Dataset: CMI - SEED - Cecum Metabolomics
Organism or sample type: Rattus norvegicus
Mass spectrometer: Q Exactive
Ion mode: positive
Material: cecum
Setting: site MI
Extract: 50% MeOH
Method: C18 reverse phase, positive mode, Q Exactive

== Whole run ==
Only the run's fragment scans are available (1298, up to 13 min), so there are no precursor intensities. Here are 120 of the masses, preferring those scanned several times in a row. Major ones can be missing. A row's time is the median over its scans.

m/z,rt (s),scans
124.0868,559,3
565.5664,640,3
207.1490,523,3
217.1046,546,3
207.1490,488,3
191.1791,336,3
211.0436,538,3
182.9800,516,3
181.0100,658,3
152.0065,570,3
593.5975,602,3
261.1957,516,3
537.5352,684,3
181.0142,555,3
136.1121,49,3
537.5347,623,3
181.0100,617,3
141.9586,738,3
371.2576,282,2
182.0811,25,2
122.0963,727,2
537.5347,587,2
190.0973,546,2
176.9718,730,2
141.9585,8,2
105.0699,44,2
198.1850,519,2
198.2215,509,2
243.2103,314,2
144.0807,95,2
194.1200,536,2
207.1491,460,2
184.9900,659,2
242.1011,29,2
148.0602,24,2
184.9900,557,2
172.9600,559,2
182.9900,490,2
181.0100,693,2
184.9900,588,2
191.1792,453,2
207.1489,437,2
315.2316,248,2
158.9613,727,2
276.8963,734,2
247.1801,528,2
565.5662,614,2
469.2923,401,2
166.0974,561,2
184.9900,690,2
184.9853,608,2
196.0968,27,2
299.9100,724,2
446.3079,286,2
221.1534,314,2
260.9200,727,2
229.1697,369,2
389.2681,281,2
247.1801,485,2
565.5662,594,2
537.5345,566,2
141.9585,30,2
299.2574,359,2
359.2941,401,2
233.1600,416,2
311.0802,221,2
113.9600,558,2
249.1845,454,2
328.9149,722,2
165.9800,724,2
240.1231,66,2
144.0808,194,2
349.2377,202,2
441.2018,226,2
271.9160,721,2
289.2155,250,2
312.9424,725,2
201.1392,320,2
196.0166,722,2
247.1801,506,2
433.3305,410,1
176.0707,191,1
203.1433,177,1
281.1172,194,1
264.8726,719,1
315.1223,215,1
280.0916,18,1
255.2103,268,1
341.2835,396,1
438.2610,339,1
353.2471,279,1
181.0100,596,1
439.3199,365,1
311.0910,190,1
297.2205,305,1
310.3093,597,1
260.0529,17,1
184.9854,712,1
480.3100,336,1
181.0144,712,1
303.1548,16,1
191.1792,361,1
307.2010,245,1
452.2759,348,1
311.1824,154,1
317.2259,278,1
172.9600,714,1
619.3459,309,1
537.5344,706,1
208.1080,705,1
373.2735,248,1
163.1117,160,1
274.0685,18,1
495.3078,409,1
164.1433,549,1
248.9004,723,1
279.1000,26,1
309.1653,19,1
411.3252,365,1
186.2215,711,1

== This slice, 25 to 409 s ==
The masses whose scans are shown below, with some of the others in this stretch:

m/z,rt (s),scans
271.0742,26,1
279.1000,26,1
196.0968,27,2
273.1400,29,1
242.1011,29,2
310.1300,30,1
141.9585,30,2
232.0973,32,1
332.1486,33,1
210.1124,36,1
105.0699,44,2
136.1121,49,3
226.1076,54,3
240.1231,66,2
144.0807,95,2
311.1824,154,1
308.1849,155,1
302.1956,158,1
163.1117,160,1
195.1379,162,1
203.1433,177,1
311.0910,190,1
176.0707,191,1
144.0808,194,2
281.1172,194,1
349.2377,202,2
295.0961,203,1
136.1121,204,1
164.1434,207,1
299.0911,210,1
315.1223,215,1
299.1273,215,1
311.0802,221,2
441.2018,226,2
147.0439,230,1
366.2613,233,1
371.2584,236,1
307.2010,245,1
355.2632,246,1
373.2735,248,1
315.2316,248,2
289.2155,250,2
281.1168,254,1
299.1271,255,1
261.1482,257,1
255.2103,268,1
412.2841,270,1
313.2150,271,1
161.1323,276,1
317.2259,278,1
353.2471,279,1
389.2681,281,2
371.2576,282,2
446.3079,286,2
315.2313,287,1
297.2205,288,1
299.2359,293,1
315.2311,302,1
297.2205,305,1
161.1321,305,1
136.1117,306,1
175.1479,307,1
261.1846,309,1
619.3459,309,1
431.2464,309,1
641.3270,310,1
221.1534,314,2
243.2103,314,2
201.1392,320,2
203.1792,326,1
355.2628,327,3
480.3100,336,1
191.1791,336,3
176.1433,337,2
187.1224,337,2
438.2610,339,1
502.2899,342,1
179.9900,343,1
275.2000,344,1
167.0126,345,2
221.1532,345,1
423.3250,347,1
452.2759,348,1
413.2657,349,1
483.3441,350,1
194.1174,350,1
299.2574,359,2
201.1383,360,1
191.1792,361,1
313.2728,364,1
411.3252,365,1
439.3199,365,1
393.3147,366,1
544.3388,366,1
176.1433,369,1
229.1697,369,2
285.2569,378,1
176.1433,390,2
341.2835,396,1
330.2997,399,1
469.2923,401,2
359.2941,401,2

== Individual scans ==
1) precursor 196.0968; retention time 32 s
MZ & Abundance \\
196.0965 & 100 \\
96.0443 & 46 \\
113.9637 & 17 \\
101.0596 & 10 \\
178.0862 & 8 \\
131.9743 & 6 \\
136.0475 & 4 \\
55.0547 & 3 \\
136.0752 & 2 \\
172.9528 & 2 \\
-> Composition C10H14NO3+; not identified further. Estimated probability 0.97.
Annotated peaks: 196.0965 precursor; 178.0862 C10H12NO2+ loss of H2O; 136.0752 C8H10NO+ loss of C2H4O2; 101.0596 C5H9O2+ loss of C5H5NO; 96.0443 C5H6NO+; 55.0547 C4H7+
Ranked candidates for C10H13NO3 [M+H]+: 5-(4-oxo-1-pyridinyl)pentanoic acid, O=C(O)CCCCn1ccc(=O)cc1, p=15%; O=C([O-])CCCC[n+]1cccc(O)c1 (in silico), p=4%; not listed, p=81%

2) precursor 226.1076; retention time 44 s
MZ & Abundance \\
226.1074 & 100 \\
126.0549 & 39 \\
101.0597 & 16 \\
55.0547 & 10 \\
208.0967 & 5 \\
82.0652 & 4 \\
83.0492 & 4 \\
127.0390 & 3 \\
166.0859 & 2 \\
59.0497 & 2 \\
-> Likely formula C11H15NO4 ([M+H]+, ion C11H16NO4+). Estimated probability 0.95.
Annotated peaks: 226.1074 precursor; 208.0967 C11H14NO3+ loss of H2O; 166.0859 C9H12NO2+ loss of C2H4O2; 127.0390 C6H7O3+ loss of C5H9NO; 126.0549 C6H8NO2+; 101.0597 C5H9O2+; 83.0492 C5H7O+; 82.0652 C5H8N+; 59.0497 C3H7O+; 55.0547 C4H7+
Ranked candidates for C11H15NO4 [M+H]+: 5-(3-hydroxy-2-methyl-4-oxo-1-pyridinyl)pentanoic acid, Cc1c(O)c(=O)ccn1CCCCC(=O)O, p=17%; Cc1cc(O)cc(=O)n1CCCCC(=O)O (in silico), p=6%; not listed, p=77%

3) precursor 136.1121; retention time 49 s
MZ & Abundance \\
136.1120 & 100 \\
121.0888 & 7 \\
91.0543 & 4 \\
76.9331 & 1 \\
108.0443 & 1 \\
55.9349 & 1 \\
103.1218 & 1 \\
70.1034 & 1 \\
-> Composition C9H14N+; not identified further. Estimated probability 1.00.
Annotated peaks: 136.1120 precursor; 121.0888 C8H11N+•; 91.0543 C7H7+ loss of C2H7N

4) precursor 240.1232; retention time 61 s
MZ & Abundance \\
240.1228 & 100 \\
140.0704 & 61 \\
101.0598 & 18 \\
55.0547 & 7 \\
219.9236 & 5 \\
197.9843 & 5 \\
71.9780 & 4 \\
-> Composition C12H18NO4+; not identified further. Estimated probability 0.99.
Annotated peaks: 240.1228 precursor; 140.0704 C7H10NO2+; 101.0598 C5H9O2+; 55.0547 C4H7+
Ranked candidates for C12H17NO4 [M+H]+: CCc1c(O)c(=O)ccn1CCCCC(=O)O (in silico), p=17%; not listed, p=83%

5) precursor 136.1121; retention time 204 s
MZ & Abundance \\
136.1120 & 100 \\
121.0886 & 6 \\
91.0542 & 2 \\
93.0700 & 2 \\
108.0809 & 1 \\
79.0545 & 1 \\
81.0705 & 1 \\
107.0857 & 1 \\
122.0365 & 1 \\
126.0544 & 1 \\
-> Composition C9H14N+; not identified further. Estimated probability 1.00.
Annotated peaks: 136.1120 precursor; 121.0886 C8H11N+•; 108.0809 C7H10N+ loss of C2H4; 107.0857 C8H11+ loss of CH3N; 93.0700 C7H9+ loss of C2H5N; 91.0542 C7H7+ loss of C2H7N; 81.0705 C6H9+ loss of C3H5N; 79.0545 C6H7+ loss of C3H7N

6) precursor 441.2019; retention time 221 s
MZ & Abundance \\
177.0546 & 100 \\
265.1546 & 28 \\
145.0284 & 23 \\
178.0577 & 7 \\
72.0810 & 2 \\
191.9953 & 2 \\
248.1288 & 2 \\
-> C24H28N2O6, [M+H]+: Diferuloyl putrescine or an isomer (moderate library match). COc1cc(C=CC(=O)NCCCCNC(=O)C=Cc2ccc(O)c(OC)c2)ccc1O. Class: Benzenoids / Phenols.
Annotated peaks: 265.1546 C14H21N2O3+; 248.1288 C14H18NO3+; 177.0546 C10H9O3+; 145.0284 C9H5O2+

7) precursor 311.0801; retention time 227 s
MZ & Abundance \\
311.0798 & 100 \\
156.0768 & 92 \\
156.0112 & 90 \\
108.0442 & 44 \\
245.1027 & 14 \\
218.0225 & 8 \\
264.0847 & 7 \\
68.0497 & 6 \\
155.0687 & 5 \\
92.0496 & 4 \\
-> [M+H]+, C12H14N4O4S, COc1cc(NS(=O)(=O)c2ccc(N)cc2)nc(OC)n1, Sulfadimethoxine [level 2] Ambiguous: Sulfadoxine (COc1ncnc(NS(=O)(=O)c2ccc(N)cc2)c1OC) fits too. Compound class: Benzene and substituted derivatives.
Annotated peaks: 311.0798 precursor; 245.1027 C12H13N4O2+ loss of H2O2S; 218.0225 C6H8N3O4S+ loss of C6H7N; 156.0768 C6H10N3O2+; 156.0112 C6H6NO2S+; 108.0442 C6H6NO+; 92.0496 C6H6N+

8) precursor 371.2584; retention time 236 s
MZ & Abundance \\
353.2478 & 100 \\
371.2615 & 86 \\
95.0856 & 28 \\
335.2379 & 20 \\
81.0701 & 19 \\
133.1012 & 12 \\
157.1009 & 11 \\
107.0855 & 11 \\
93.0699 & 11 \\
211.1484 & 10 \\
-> Level 3: related to the [M+H-H2O]+ ion of 12-Ketolithocholic acid, CC(CCC(=O)O)C1CCC2C3CCC4CC(O)CCC4(C)C3CC(=O)C12C, with -H2 (-2.0157 Da). Ion formula C24H35O3+. Treat the relationship as a lead only.
Annotated peaks: 371.2615 precursor; 353.2478 C24H33O2+ loss of H2O; 335.2379 C24H31O+ loss of 2 H2O; 211.1484 C16H19+; 157.1009 C12H13+; 133.1012 C10H13+; 107.0855 C8H11+; 95.0856 C7H11+; 93.0699 C7H9+; 81.0701 C6H9+

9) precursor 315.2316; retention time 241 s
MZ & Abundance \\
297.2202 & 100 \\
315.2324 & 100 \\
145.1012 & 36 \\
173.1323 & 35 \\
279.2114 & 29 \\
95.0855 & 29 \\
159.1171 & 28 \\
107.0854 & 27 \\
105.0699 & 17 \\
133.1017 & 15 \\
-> Composition C21H31O2+; not identified further. Estimated probability 1.00. Class: Steroids and steroid derivatives.
Annotated peaks: 315.2324 precursor; 297.2202 C21H29O+ loss of H2O; 279.2114 C21H27+ loss of 2 H2O; 173.1323 C13H17+; 159.1171 C12H15+; 145.1012 C11H13+; 133.1017 C10H13+; 107.0854 C8H11+; 105.0699 C8H9+; 95.0855 C7H11+
Ranked candidates for C21H30O2 [M+H]+: CC(=O)C1CCC2=C3CC=C4CC(O)CCC4(C)C3CCC21C, p=24%; not listed, p=76%

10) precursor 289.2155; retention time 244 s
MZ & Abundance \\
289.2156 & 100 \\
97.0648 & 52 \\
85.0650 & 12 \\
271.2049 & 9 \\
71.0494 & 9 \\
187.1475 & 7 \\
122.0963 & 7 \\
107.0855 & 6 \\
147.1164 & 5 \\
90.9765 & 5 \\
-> Composition C19H29O2+; not identified further. Estimated probability 1.00.
Annotated peaks: 289.2156 precursor; 271.2049 C19H27O+ loss of H2O; 187.1475 C14H19+; 147.1164 C11H15+; 107.0855 C8H11+; 97.0648 C6H9O+; 85.0650 C5H9O+; 71.0494 C4H7O+

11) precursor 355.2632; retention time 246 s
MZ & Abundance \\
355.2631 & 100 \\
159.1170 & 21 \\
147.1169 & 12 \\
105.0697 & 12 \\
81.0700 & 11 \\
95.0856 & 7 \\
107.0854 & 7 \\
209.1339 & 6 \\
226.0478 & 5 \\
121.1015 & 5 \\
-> Composition C24H35O2+; not identified further. Estimated probability 0.99. Class: Steroids and steroid derivatives.
Annotated peaks: 355.2631 precursor; 159.1170 C12H15+; 147.1169 C11H15+; 121.1015 C9H13+; 107.0854 C8H11+; 105.0697 C8H9+; 95.0856 C7H11+; 81.0700 C6H9+
Ranked candidates: CC12CCC(O)CC1=CC(=O)C1C2CCC2(C)C(C3=CCCC3)CCC12 as [M+H]+, p=6%; CC(CCC(=O)O)C1CCC2C3=CCC4=CCCCC4(C)C3=CCC21C as [M+H]+, p=4%; 3beta,6beta-Dihydroxychol-4-en-24-oic Acid, CC(CCC(=O)O)C1CCC2C3CC(O)C4=CC(O)CCC4(C)C3CCC12C as [M+H-2H2O]+, p=4%; not listed, p=86%

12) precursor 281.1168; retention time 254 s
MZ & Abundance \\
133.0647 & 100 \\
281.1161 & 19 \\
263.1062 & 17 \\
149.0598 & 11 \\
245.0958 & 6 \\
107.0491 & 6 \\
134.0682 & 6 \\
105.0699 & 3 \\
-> Composition C18H17O3+; not identified further. Estimated probability 0.98. Class: Furanoid lignans.
Annotated peaks: 281.1161 precursor; 263.1062 C18H15O2+ loss of H2O; 245.0958 C18H13O+ loss of 2 H2O; 149.0598 C9H9O2+; 133.0647 C9H9O+; 107.0491 C7H7O+

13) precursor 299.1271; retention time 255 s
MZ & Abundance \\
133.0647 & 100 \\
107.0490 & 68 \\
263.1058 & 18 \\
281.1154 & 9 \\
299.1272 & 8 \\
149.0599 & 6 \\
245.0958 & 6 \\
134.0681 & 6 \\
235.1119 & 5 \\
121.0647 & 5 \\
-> Neutral formula C18H18O4 ([M+H]+); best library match Enterolactone, SMILES O=C1OCC(Cc2cccc(O)c2)C1Cc1cccc(O)c1. Compound class: Lignans, neolignans and related compounds > Furanoid lignans.
Annotated peaks: 299.1272 precursor; 263.1058 C18H15O2+ loss of 2 H2O; 245.0958 C18H13O+ loss of 3 H2O; 235.1119 C17H15O+ loss of CH2O2 + H2O; 149.0599 C9H9O2+; 133.0647 C9H9O+; 121.0647 C8H9O+; 107.0490 C7H7O+ (piece *Cc1cccc(O)c1)

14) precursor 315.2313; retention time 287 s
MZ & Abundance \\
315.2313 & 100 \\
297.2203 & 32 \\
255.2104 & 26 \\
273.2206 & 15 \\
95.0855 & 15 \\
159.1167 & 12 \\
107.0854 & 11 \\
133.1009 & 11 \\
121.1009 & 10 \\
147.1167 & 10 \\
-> Composition C21H31O2+; not identified further. Estimated probability 1.00. Class: Steroids and steroid derivatives.
Annotated peaks: 315.2313 precursor; 297.2203 C21H29O+ loss of H2O; 273.2206 C19H29O+ loss of C2H2O; 255.2104 C19H27+ loss of C2H4O2; 159.1167 C12H15+; 147.1167 C11H15+; 133.1009 C10H13+; 121.1009 C9H13+; 107.0854 C8H11+; 95.0855 C7H11+
Ranked candidates: 5beta-pregn-11-ene-3,20-dione, CC(=O)C1CCC2C3CCC4CC(=O)CCC4(C)C3C=CC12C as [M+H]+, p=37%; 5beta-dihydrodeoxycorticosterone, CC12CCC(=O)CC1CCC1C2CCC2(C)C(C(=O)CO)CCC12 as [M+H-H2O]+, p=4%; not listed, p=59%

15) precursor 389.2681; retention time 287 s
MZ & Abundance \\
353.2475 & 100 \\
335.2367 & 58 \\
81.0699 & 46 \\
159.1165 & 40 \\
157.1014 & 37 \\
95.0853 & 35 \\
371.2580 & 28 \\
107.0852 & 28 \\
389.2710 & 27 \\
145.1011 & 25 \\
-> Composition C24H37O4+; not identified further. Estimated probability 1.00. Class: Steroids and steroid derivatives.
Annotated peaks: 389.2710 precursor; 371.2580 C24H35O3+ loss of H2O; 353.2475 C24H33O2+ loss of 2 H2O; 335.2367 C24H31O+ loss of 3 H2O; 159.1165 C12H15+; 157.1014 C12H13+; 145.1011 C11H13+; 107.0852 C8H11+; 95.0853 C7H11+; 81.0699 C6H9+

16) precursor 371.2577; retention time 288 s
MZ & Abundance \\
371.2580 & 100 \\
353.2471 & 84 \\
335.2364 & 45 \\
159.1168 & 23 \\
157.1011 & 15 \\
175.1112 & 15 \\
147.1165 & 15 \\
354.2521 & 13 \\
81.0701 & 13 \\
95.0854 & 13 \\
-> Composition C24H35O3+; not identified further. Estimated probability 1.00. Class: Steroids and steroid derivatives.
Annotated peaks: 371.2580 precursor; 353.2471 C24H33O2+ loss of H2O; 335.2364 C24H31O+ loss of 2 H2O; 175.1112 C12H15O+; 159.1168 C12H15+; 157.1011 C12H13+; 147.1165 C11H15+; 95.0854 C7H11+; 81.0701 C6H9+

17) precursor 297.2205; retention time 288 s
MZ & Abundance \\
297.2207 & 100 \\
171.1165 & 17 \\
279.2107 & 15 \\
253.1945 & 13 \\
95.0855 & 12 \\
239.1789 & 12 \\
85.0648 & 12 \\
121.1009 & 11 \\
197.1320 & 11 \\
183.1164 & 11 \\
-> Composition C21H29O+; not identified further. Estimated probability 0.96.
Annotated peaks: 297.2207 precursor; 279.2107 C21H27+ loss of H2O; 253.1945 C19H25+ loss of C2H4O; 239.1789 C18H23+ loss of C3H6O; 197.1320 C15H17+; 183.1164 C14H15+; 171.1165 C13H15+; 121.1009 C9H13+; 95.0855 C7H11+; 85.0648 C5H9O+

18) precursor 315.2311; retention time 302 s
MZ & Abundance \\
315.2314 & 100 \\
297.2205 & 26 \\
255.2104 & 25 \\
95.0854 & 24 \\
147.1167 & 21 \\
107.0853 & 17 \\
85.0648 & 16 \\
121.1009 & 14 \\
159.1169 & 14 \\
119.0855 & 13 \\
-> Composition C21H31O2+; not identified further. Estimated probability 1.00. Class: Steroids and steroid derivatives.
Annotated peaks: 315.2314 precursor; 297.2205 C21H29O+ loss of H2O; 255.2104 C19H27+ loss of C2H4O2; 159.1169 C12H15+; 147.1167 C11H15+; 121.1009 C9H13+; 119.0855 C9H11+; 107.0853 C8H11+; 95.0854 C7H11+; 85.0648 C5H9O+

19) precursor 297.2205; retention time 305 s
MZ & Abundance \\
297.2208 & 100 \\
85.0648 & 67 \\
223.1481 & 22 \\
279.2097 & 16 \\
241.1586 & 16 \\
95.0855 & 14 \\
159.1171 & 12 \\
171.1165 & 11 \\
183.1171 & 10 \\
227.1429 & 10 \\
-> Composition C21H29O+; not identified further. Estimated probability 0.96. Class: Steroids and steroid derivatives.
Annotated peaks: 297.2208 precursor; 279.2097 C21H27+ loss of H2O; 241.1586 C17H21O+ loss of C4H8; 227.1429 C16H19O+ loss of C5H10; 223.1481 C17H19+ loss of C4H10O; 183.1171 C14H15+; 171.1165 C13H15+; 159.1171 C12H15+; 95.0855 C7H11+; 85.0648 C5H9O+

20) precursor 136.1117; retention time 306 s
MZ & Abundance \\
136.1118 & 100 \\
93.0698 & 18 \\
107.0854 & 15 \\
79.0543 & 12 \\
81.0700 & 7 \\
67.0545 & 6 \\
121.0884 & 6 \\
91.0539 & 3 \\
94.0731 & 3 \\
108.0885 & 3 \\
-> Composition C9H14N+; not identified further. Estimated probability 1.00.
Annotated peaks: 136.1118 precursor; 121.0884 C8H11N+•; 107.0854 C8H11+ loss of CH3N; 93.0698 C7H9+ loss of C2H5N; 91.0539 C7H7+ loss of C2H7N; 81.0700 C6H9+ loss of C3H5N; 79.0543 C6H7+ loss of C3H7N; 67.0545 C5H7+ loss of C4H7N

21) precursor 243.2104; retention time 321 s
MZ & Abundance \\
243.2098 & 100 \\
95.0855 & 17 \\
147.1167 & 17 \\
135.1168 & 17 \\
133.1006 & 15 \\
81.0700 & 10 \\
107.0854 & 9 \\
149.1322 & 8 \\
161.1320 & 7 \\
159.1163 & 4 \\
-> Composition C18H27+; not identified further. Estimated probability 1.00.
Annotated peaks: 243.2098 precursor; 161.1320 C12H17+ loss of C6H10; 159.1163 C12H15+ loss of C6H12; 149.1322 C11H17+ loss of C7H10; 147.1167 C11H15+ loss of C7H12; 135.1168 C10H15+; 133.1006 C10H13+; 107.0854 C8H11+; 95.0855 C7H11+; 81.0700 C6H9+

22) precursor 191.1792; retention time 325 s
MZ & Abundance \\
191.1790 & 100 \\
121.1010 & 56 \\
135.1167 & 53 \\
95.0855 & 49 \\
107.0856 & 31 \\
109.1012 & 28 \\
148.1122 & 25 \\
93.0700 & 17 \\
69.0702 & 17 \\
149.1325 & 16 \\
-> Composition C14H23+; not identified further. Estimated probability 1.00.
Annotated peaks: 191.1790 precursor; 149.1325 C11H17+ loss of C3H6; 135.1167 C10H15+ loss of C4H8; 121.1010 C9H13+ loss of C5H10; 109.1012 C8H13+ loss of C6H10; 107.0856 C8H11+ loss of C6H12; 95.0855 C7H11+ loss of C7H12; 93.0700 C7H9+ loss of C7H14; 69.0702 C5H9+

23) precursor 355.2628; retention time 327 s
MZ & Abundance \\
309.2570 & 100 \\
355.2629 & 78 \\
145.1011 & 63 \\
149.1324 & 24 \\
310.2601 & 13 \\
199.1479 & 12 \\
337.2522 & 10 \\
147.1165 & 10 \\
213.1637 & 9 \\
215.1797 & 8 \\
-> Composition C24H35O2+; not identified further. Estimated probability 1.00. Class: Steroids and steroid derivatives.
Annotated peaks: 355.2629 precursor; 337.2522 C24H33O+ loss of H2O; 309.2570 C23H33+ loss of CH2O2; 215.1797 C16H23+; 213.1637 C16H21+; 199.1479 C15H19+; 149.1324 C11H17+; 147.1165 C11H15+; 145.1011 C11H13+

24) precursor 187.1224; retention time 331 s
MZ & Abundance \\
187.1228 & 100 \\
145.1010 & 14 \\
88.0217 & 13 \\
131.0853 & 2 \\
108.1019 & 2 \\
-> Likely formula C12H14N2 ([M+H]+, ion C12H15N2+). Estimated probability 0.90.
Annotated peaks: 187.1228 precursor; 145.1010 C11H13+ loss of CH2N2; 131.0853 C10H11+ loss of C2H4N2

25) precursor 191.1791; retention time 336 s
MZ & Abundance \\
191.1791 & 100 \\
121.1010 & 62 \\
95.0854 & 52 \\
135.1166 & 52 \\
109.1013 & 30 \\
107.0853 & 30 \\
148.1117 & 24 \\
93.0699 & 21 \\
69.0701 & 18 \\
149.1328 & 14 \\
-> Composition C14H23+; not identified further. Estimated probability 1.00.
Annotated peaks: 191.1791 precursor; 149.1328 C11H17+ loss of C3H6; 135.1166 C10H15+ loss of C4H8; 121.1010 C9H13+ loss of C5H10; 109.1013 C8H13+ loss of C6H10; 107.0853 C8H11+ loss of C6H12; 95.0854 C7H11+ loss of C7H12; 93.0699 C7H9+ loss of C7H14; 69.0701 C5H9+

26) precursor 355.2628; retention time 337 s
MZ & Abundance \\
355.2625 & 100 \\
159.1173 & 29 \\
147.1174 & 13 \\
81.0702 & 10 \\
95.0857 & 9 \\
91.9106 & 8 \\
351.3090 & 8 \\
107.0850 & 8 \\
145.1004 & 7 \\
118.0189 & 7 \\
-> Composition C24H35O2+; not identified further. Estimated probability 0.90.
Annotated peaks: 355.2625 precursor; 159.1173 C12H15+; 147.1174 C11H15+; 145.1004 C11H13+; 107.0850 C8H11+; 95.0857 C7H11+; 81.0702 C6H9+

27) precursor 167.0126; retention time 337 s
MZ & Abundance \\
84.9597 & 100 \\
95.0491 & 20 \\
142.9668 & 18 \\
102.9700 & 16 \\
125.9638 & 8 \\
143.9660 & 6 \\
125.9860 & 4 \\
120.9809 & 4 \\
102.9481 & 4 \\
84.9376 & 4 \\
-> Likely inorganic or metal-containing ion. Estimated probability 0.80.

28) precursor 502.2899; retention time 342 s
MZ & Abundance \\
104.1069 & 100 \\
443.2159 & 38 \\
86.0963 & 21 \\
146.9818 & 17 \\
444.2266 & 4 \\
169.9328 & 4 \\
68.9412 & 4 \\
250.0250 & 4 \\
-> Likely formula C23H46NO7P ([M+Na]+, ion C23H46NNaO7P+). Estimated probability 0.98. Class: Glycerophospholipids.
Annotated peaks: 443.2159 C20H37NaO7P+ loss of C3H9N; 146.9818 C2H5NaO4P+; 104.1069 C5H14NO+; 86.0963 C5H12N+

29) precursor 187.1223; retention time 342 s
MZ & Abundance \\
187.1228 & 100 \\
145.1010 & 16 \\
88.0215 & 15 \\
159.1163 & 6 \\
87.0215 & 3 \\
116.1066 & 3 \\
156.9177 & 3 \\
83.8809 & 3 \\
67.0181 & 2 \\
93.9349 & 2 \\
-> Tentative composition C12H15N2+. A better scan would help confirm this.

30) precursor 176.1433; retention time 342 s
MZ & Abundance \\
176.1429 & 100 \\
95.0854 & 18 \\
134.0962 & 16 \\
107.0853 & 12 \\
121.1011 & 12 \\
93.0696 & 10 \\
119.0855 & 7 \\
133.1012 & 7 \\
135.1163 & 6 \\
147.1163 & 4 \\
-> Composition C12H18N+; not identified further. Estimated probability 0.99.
Annotated peaks: 176.1429 precursor; 147.1163 C11H15+ loss of CH3N; 135.1163 C10H15+ loss of C2H3N; 134.0962 C9H12N+ loss of C3H6; 133.1012 C10H13+ loss of C2H5N; 121.1011 C9H13+ loss of C3H5N; 119.0855 C9H11+ loss of C3H7N; 107.0853 C8H11+ loss of C4H7N; 95.0854 C7H11+ loss of C5H7N; 93.0696 C7H9+ loss of C5H9N

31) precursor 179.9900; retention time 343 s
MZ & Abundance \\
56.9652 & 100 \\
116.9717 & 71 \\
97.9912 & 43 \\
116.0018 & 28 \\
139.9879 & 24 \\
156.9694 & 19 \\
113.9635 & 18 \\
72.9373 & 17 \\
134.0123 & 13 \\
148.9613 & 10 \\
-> Likely inorganic or metal-containing ion. Estimated probability 0.80.

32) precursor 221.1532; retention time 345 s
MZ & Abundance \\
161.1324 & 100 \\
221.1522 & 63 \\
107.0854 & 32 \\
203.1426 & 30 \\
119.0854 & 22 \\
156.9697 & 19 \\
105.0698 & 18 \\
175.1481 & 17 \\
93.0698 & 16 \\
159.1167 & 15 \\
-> Likely formula C14H20O2 ([M+H]+, ion C14H21O2+). Estimated probability 0.86.
Annotated peaks: 221.1522 precursor; 203.1426 C14H19O+ loss of H2O; 175.1481 C13H19+ loss of CH2O2; 161.1324 C12H17+ loss of C2H4O2; 159.1167 C12H15+ loss of C2H6O2; 119.0854 C9H11+; 107.0854 C8H11+; 105.0698 C8H9+; 93.0698 C7H9+

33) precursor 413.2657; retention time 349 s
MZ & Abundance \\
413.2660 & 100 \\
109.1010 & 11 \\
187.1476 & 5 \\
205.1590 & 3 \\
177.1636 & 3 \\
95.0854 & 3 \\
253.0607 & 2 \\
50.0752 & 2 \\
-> Tentatively 7alpha-hydroxy-3-oxo-5beta-cholan-24-oate, CC(CCC(=O)O)C1CCC2C3C(O)CC4CC(=O)CCC4(C)C3CCC12C or a related isomer (C24H38O4, [M+Na]+). Estimated probability 0.62. Class: Steroids and steroid derivatives. Another ion of the same compound would help confirm this.
Annotated peaks: 413.2660 precursor; 205.1590 C14H21O+; 187.1476 C14H19+; 177.1636 C13H21+; 109.1010 C8H13+; 95.0854 C7H11+

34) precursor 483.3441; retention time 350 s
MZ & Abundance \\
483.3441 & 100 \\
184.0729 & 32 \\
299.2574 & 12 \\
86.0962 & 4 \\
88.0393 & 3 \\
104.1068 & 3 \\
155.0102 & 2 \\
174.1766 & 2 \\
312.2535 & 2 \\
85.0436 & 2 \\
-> Fragments with one fitting formula: 104.1068 C5H14NO+, 88.0393 C3H6NO2+, 86.0962 C5H12N+. Formula: undetermined. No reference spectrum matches.

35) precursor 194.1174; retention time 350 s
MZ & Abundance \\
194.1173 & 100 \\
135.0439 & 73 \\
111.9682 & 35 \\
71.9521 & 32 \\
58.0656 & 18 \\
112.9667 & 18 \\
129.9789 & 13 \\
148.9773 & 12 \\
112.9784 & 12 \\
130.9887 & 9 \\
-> Likely formula C11H16NO2 ([M]+, ion C11H16NO2+).

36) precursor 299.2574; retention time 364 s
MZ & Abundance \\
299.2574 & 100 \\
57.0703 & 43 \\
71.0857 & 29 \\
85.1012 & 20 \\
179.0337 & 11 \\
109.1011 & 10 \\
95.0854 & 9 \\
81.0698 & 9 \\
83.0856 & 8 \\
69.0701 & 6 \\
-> Composition C18H35O3+; not identified further. Estimated probability 0.99.
Annotated peaks: 299.2574 precursor; 109.1011 C8H13+; 95.0854 C7H11+; 85.1012 C6H13+; 83.0856 C6H11+; 81.0698 C6H9+; 71.0857 C5H11+; 69.0701 C5H9+; 57.0703 C4H9+

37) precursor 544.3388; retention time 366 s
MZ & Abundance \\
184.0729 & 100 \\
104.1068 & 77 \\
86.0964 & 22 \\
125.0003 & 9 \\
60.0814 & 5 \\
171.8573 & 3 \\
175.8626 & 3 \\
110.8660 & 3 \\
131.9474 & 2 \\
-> Level 3: LPC 20:4 | C28H50NO7P | [M+H]+.
Annotated peaks: 184.0729 C5H15NO4P+; 125.0003 C2H6O4P+; 104.1068 C5H14NO+; 86.0964 C5H12N+; 60.0814 C3H10N+

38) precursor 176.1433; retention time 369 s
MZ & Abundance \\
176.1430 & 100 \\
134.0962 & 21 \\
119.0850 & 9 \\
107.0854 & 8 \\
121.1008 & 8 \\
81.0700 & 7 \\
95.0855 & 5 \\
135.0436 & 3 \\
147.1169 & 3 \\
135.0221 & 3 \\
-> Composition C12H18N+; not identified further. Estimated probability 0.99.
Annotated peaks: 176.1430 precursor; 147.1169 C11H15+ loss of CH3N; 134.0962 C9H12N+ loss of C3H6; 121.1008 C9H13+ loss of C3H5N; 119.0850 C9H11+ loss of C3H7N; 107.0854 C8H11+ loss of C4H7N; 95.0855 C7H11+ loss of C5H7N; 81.0700 C6H9+ loss of C6H9N

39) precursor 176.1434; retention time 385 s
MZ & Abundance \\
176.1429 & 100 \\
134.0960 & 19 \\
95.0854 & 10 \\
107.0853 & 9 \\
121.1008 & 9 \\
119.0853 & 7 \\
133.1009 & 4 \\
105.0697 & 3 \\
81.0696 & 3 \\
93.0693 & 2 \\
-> Composition C12H18N+; not identified further. Estimated probability 0.99.
Annotated peaks: 176.1429 precursor; 134.0960 C9H12N+ loss of C3H6; 133.1009 C10H13+ loss of C2H5N; 121.1008 C9H13+ loss of C3H5N; 119.0853 C9H11+ loss of C3H7N; 107.0853 C8H11+ loss of C4H7N; 105.0697 C8H9+ loss of C4H9N; 95.0854 C7H11+ loss of C5H7N; 93.0693 C7H9+ loss of C5H9N; 81.0696 C6H9+ loss of C6H9N

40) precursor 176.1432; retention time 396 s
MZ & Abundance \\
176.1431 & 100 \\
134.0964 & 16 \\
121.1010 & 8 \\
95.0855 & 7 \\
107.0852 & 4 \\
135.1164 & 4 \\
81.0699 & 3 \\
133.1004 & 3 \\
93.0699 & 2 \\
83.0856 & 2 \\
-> Composition C12H18N+; not identified further. Estimated probability 0.99.
Annotated peaks: 176.1431 precursor; 135.1164 C10H15+ loss of C2H3N; 134.0964 C9H12N+ loss of C3H6; 133.1004 C10H13+ loss of C2H5N; 121.1010 C9H13+ loss of C3H5N; 107.0852 C8H11+ loss of C4H7N; 95.0855 C7H11+ loss of C5H7N; 93.0699 C7H9+ loss of C5H9N; 83.0856 C6H11+ loss of C6H7N; 81.0699 C6H9+ loss of C6H9N

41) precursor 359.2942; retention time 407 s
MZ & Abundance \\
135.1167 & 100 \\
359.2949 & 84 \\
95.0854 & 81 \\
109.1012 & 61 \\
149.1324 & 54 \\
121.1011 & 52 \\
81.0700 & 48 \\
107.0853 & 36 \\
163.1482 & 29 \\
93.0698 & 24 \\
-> Lithocholic acid, C24H40O3, [M+H-H2O]+, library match (level 2). SMILES C1CC2(C)C(CCC3C2CCC2(C)C(C(C)CCC(=O)O)CCC32)CC1O Stereochemistry is not determined. Belongs to Lipids and lipid-like molecules > Steroids and steroid derivatives.
Annotated peaks: 359.2949 precursor; 163.1482 C12H19+; 149.1324 C11H17+; 135.1167 C10H15+; 121.1011 C9H13+; 109.1012 C8H13+; 107.0853 C8H11+; 95.0854 C7H11+; 93.0698 C7H9+; 81.0700 C6H9+

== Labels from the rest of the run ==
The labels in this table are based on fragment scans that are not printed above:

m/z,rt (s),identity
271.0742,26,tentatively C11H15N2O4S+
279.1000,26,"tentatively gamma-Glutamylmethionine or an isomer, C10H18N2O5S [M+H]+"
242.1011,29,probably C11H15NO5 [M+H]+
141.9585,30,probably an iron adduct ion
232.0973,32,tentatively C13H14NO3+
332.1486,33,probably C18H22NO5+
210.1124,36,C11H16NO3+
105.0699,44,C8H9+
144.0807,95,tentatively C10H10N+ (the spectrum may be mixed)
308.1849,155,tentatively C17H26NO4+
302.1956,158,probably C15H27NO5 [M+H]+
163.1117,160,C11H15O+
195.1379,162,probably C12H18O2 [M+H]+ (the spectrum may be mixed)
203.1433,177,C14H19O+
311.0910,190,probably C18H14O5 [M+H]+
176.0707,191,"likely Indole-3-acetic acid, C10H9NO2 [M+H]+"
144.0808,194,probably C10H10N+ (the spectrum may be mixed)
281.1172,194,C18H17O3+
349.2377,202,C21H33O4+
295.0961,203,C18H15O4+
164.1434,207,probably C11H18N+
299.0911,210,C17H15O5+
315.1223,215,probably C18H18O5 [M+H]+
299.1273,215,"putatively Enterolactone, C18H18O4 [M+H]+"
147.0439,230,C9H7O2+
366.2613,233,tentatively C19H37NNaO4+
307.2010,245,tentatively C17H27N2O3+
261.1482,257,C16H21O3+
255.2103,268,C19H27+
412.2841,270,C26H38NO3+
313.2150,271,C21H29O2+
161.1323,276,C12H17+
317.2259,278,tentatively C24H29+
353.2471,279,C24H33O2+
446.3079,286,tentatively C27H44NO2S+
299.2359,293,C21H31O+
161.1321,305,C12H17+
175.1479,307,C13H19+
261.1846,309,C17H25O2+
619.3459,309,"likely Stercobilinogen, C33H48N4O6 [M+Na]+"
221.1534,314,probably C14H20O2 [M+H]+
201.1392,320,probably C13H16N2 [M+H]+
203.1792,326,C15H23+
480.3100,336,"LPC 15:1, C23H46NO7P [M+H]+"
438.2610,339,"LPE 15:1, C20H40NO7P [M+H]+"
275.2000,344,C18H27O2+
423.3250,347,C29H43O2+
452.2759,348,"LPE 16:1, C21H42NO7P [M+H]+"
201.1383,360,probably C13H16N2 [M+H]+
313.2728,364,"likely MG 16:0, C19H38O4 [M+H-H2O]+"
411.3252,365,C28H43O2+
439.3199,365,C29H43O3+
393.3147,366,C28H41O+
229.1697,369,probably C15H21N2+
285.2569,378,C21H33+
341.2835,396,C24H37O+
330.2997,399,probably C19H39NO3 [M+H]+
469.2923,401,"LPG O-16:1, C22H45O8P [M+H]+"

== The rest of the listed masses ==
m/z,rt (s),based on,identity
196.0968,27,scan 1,C10H14NO3+
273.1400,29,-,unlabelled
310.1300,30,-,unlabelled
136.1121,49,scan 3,C9H14N+
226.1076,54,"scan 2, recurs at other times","probably C11H15NO4 [M+H]+ (perhaps background, or a peak's tail)"
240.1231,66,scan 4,C12H18NO4+
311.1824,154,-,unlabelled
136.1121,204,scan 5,C9H14N+
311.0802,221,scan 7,"putatively Sulfadimethoxine or an isomer, C12H14N4O4S [M+H]+, often an added standard"
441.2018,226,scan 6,"tentatively Diferuloyl putrescine or an isomer, C24H28N2O6 [M+H]+"
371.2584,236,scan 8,C24H35O3+
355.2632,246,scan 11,C24H35O2+
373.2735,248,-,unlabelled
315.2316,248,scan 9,C21H31O2+
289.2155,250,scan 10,C19H29O2+
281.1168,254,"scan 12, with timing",probably [M+H-H2O]+ of the molecule that gives 299.1271 (putatively Enterolactone)
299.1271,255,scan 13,"putatively Enterolactone, C18H18O4 [M+H]+"
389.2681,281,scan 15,C24H37O4+
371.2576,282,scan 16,C24H35O3+
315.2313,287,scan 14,C21H31O2+
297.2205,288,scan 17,C21H29O+
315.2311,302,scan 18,C21H31O2+
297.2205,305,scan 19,C21H29O+
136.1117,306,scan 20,C9H14N+
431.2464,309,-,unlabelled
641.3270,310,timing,probably [M+2Na-H]+ of the molecule that gives 619.3459 (likely Stercobilinogen)
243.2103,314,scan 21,C18H27+
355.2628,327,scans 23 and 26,C24H35O2+
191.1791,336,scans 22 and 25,C14H23+
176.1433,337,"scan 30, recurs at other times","C12H18N+ (perhaps background, or a peak's tail)"
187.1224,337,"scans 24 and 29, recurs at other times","probably C12H14N2 [M+H]+ (perhaps background, or a peak's tail)"
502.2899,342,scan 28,probably C23H46NO7P [M+Na]+
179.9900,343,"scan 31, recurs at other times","probably an inorganic or metal-containing ion (perhaps background, or a peak's tail)"
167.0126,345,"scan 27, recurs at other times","probably an inorganic or metal-containing ion (perhaps background, or a peak's tail)"
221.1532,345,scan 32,probably C14H20O2 [M+H]+
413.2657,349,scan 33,"tentatively 7alpha-hydroxy-3-oxo-5beta-cholan-24-oate or an isomer, C24H38O4 [M+Na]+"
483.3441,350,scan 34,unlabelled
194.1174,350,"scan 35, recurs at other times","probably C11H16NO2 [M]+ (perhaps background, or a peak's tail)"
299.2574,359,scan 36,C18H35O3+
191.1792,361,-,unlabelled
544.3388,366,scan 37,"LPC 20:4, C28H50NO7P [M+H]+"
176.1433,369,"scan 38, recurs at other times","C12H18N+ (perhaps background, or a peak's tail)"
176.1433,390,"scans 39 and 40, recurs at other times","C12H18N+ (perhaps background, or a peak's tail)"
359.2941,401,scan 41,"putatively Lithocholic acid, C24H40O3 [M+H-H2O]+"

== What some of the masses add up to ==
- At 255 s, 2 masses probably come from one molecule, putatively Enterolactone (C18H18O4): 299.1271 [M+H]+ and 281.1168 [M+H-H2O]+.
- At 309 s, 2 masses probably come from one molecule, likely Stercobilinogen (C33H48N4O6): 619.3459 [M+Na]+ and 641.3270 [M+2Na-H]+.